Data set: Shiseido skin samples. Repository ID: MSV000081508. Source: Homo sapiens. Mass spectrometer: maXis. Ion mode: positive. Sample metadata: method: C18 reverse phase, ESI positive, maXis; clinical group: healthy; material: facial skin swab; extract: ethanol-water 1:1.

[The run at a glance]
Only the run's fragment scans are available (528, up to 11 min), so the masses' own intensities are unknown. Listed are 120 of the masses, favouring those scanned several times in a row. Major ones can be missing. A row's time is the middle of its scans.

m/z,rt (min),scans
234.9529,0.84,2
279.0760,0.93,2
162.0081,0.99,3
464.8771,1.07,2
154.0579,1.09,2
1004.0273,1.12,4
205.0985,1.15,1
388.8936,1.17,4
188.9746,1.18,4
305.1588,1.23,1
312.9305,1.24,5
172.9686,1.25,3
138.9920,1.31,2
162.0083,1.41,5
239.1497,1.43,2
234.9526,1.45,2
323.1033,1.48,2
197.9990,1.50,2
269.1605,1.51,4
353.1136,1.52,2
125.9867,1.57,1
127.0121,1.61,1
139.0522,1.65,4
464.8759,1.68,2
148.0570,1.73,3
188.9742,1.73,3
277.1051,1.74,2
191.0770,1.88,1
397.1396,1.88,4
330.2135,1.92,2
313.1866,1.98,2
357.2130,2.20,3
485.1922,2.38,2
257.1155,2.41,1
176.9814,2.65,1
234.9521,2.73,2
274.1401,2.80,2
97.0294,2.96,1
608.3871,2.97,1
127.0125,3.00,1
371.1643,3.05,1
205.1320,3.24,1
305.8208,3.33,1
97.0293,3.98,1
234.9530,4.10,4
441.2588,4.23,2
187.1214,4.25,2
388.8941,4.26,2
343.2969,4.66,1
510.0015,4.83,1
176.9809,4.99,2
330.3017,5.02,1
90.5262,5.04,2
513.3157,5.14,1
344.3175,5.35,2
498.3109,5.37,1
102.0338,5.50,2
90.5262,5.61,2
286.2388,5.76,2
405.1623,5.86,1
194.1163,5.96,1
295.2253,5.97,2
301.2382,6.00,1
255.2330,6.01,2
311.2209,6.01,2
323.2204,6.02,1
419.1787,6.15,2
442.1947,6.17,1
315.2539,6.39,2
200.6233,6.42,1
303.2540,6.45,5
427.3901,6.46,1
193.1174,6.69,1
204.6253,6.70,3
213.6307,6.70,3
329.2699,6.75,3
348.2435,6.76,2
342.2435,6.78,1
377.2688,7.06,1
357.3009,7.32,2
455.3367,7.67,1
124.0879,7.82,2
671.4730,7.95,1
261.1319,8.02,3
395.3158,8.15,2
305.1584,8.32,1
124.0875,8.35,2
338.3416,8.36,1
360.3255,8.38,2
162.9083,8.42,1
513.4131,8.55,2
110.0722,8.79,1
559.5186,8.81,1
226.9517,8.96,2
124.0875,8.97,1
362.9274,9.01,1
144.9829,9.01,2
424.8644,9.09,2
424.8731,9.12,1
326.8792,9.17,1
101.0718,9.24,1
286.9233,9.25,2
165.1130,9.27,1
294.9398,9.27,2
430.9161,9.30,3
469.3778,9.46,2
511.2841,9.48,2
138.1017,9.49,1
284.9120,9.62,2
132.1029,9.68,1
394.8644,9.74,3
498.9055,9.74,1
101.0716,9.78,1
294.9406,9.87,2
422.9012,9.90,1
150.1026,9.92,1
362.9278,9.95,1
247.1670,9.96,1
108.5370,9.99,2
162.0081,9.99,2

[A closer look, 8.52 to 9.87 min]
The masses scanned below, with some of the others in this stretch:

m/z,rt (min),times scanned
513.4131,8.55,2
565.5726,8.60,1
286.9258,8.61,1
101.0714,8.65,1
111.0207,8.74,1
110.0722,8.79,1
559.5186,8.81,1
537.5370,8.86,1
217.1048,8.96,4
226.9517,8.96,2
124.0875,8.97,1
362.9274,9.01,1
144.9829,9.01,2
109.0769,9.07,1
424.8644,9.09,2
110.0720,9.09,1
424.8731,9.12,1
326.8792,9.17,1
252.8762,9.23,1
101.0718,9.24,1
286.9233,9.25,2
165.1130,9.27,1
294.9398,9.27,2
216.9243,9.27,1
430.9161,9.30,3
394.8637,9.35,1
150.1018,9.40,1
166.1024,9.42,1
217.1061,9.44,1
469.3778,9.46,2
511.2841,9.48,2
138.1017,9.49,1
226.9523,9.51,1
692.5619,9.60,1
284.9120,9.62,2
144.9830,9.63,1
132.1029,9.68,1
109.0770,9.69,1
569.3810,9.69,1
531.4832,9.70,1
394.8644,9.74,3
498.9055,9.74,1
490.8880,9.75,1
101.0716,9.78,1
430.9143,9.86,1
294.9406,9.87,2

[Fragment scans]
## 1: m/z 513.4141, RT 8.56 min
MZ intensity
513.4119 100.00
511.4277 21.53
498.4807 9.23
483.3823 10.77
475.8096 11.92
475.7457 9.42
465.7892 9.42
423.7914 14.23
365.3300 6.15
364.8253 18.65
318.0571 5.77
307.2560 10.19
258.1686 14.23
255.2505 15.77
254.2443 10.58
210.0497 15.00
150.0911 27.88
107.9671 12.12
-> Composition C28H58NaO6+; not identified further. Another ion of the same compound would help confirm this. Some main peaks are unassigned, so the spectrum may be mixed.

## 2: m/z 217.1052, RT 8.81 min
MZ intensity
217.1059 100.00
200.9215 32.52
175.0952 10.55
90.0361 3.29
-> Likely inorganic or metal-containing ion. A better scan would help confirm this.

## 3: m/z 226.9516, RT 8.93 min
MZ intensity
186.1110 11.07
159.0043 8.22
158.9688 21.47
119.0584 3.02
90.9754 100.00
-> Likely salt cluster ion. A better scan would help confirm this.

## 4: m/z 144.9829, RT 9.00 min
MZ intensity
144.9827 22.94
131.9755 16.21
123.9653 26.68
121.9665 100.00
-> Tentative composition C5H2N2NaS+. Some main peaks are unassigned, so the spectrum may be mixed.

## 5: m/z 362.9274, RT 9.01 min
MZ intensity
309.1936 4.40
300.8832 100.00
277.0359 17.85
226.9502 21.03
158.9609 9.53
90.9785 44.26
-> Likely salt cluster ion.

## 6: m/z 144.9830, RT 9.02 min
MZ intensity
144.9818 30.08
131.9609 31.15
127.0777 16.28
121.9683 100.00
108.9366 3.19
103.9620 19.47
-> Probably not a sample metabolite as such: chromium adduct ion, CrC2H7NO3+.

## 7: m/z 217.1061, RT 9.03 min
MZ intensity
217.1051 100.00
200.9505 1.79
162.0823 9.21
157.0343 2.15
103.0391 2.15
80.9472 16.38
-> Likely inorganic or metal-containing ion. A better scan would help confirm this.

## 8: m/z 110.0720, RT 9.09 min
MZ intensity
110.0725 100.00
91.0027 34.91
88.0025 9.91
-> Tentative composition C5H8N3+. A better scan would help confirm this.

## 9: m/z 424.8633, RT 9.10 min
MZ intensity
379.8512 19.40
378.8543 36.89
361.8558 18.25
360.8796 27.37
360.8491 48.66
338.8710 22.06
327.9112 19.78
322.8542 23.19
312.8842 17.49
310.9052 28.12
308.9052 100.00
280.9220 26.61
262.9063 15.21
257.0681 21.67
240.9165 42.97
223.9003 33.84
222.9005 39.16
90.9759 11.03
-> Mass differences fit CH2O2 to 378.8543, CH2O2 + H2O to 360.8491.

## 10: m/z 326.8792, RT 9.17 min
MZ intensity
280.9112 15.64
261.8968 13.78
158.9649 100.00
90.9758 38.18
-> Likely inorganic or metal-containing ion. A better scan would help confirm this.

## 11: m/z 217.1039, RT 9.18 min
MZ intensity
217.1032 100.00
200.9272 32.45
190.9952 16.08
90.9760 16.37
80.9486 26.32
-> Likely inorganic or metal-containing ion. A better scan would help confirm this.

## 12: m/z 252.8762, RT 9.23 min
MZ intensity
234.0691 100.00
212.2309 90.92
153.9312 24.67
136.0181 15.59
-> Tentative composition C7H3BrNaS2+. Some main peaks are unassigned, so the spectrum may be mixed.

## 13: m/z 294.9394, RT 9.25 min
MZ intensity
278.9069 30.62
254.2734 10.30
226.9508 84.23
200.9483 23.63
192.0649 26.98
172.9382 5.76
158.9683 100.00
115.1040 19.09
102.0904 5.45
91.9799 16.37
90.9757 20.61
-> Likely salt cluster ion. A better scan would help confirm this.

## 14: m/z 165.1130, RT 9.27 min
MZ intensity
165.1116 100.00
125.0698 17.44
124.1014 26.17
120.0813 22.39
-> Tentative composition C8H13N4+. A better scan would help confirm this.

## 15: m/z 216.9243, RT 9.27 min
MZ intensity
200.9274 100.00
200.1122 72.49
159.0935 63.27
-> Probably not a sample metabolite as such: salt cluster ion, C2H2O4ClNa4+. A better scan would help confirm this.

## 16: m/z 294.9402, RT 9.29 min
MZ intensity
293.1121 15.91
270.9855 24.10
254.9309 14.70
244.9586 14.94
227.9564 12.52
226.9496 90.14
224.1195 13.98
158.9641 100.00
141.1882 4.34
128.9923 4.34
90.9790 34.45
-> Likely salt cluster ion.

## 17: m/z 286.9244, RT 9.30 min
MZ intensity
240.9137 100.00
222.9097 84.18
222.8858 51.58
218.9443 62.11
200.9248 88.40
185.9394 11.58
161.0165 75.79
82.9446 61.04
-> Likely inorganic or metal-containing ion. A better scan would help confirm this.

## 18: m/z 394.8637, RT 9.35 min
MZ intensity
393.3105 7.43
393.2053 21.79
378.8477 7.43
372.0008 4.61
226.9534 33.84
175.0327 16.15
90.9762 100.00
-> Probably not a sample metabolite as such: salt cluster ion, C3H7O8Cl2Na5K+. A better scan would help confirm this.

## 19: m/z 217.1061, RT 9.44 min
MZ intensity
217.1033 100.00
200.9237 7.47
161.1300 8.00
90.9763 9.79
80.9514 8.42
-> Likely inorganic or metal-containing ion. A better scan would help confirm this.

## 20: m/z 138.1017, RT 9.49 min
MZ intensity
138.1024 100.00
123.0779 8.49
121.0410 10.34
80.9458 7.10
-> Composition C7H12N3+; not identified further. A better scan would help confirm this.

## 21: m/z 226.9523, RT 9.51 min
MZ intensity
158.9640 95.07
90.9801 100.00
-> Likely salt cluster ion.

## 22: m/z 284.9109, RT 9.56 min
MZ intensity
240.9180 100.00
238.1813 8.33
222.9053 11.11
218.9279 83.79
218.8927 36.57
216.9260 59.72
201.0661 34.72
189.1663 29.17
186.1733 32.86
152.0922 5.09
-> Likely inorganic or metal-containing ion. A better scan would help confirm this.

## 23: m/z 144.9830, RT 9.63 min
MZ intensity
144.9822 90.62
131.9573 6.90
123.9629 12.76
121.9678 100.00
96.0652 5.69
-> Tentative composition C5H2N2NaS+. A better scan would help confirm this. Some main peaks are unassigned, so the spectrum may be mixed.

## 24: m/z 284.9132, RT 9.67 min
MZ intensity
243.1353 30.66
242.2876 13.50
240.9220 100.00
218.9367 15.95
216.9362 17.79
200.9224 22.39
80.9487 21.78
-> Likely inorganic or metal-containing ion. A better scan would help confirm this.

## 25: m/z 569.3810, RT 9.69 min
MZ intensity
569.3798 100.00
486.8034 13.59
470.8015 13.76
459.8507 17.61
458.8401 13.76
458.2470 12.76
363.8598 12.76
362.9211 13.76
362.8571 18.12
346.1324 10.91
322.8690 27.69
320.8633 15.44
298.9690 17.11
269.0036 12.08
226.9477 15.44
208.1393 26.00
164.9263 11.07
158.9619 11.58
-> Composition C33H54NaO6+; not identified further. Another ion of the same compound would help confirm this. Some main peaks are unassigned, so the spectrum may be mixed.

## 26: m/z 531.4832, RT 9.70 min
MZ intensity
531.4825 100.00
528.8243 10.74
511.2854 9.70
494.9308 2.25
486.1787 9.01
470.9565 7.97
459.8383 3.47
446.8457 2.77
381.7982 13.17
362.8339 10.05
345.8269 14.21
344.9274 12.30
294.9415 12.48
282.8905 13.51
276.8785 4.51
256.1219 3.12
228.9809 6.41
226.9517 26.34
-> Composition C32H64N2NaO2+; not identified further. Another ion of the same compound would help confirm this. Some main peaks are unassigned, so the spectrum may be mixed.

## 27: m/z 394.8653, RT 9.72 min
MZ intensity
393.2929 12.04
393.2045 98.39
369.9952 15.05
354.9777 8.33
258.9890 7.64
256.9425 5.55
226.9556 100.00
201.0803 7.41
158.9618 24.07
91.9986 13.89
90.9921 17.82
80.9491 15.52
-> Probably not a sample metabolite as such: salt cluster ion, C3H7O8Cl2Na5K+.

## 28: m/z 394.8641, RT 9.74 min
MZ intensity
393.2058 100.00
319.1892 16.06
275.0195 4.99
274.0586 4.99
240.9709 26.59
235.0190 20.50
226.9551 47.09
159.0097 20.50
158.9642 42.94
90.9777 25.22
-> Likely inorganic or metal-containing ion.

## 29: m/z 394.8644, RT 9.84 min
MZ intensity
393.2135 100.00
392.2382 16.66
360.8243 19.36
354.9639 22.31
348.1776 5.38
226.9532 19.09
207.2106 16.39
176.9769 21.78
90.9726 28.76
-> Likely inorganic or metal-containing ion. A better scan would help confirm this.

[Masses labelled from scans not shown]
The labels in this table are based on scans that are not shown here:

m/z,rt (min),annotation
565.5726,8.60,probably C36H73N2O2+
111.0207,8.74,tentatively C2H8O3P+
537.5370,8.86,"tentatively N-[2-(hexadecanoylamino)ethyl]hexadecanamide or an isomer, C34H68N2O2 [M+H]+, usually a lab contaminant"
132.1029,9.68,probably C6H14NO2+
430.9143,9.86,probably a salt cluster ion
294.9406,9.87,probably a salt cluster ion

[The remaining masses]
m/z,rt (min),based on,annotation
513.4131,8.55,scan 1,probably C28H58NaO6+ (the spectrum may be mixed)
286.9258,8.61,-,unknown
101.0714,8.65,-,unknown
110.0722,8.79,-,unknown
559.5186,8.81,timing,"probably [M+Na]+ of the molecule that gives 537.5370 (tentatively N-[2-(hexadecanoylamino)ethyl]hexadecanamide or an isomer), usually a lab contaminant"
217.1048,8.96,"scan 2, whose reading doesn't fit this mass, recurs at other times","unknown (perhaps background, or a peak's tail)"
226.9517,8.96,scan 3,probably a salt cluster ion
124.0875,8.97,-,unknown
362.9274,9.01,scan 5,probably a salt cluster ion
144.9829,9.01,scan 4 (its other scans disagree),tentatively C5H2N2NaS+ (the spectrum may be mixed)
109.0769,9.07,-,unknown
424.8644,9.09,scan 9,unknown
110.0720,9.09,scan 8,tentatively C5H8N3+
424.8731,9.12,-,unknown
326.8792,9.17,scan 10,probably an inorganic or metal-containing ion
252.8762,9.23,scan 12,tentatively C7H3BrNaS2+ (the spectrum may be mixed)
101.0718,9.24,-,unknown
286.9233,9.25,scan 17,probably an inorganic or metal-containing ion
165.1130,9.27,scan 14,tentatively C8H13N4+
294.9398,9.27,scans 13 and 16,probably a salt cluster ion
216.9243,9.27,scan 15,probably a salt cluster ion
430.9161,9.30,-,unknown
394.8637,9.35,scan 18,probably a salt cluster ion
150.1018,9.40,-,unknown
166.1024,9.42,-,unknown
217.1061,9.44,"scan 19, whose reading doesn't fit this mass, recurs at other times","unknown (perhaps background, or a peak's tail)"
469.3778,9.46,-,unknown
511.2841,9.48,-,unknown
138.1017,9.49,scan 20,probably C7H12N3+
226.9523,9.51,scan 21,probably a salt cluster ion
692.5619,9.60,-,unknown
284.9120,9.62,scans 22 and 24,probably an inorganic or metal-containing ion
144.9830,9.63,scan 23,tentatively C5H2N2NaS+ (the spectrum may be mixed)
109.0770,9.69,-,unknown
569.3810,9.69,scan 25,probably C33H54NaO6+ (the spectrum may be mixed)
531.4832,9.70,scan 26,probably C32H64N2NaO2+ (the spectrum may be mixed)
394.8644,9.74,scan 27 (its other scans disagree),probably a salt cluster ion
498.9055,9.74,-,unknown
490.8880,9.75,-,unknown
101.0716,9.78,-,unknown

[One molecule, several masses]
- At 8.86 min, 2 masses probably come from one molecule, tentatively N-[2-(hexadecanoylamino)ethyl]hexadecanamide or an isomer (C34H68N2O2), usually a lab contaminant: 537.5370 [M+H]+ and 559.5186 [M+Na]+.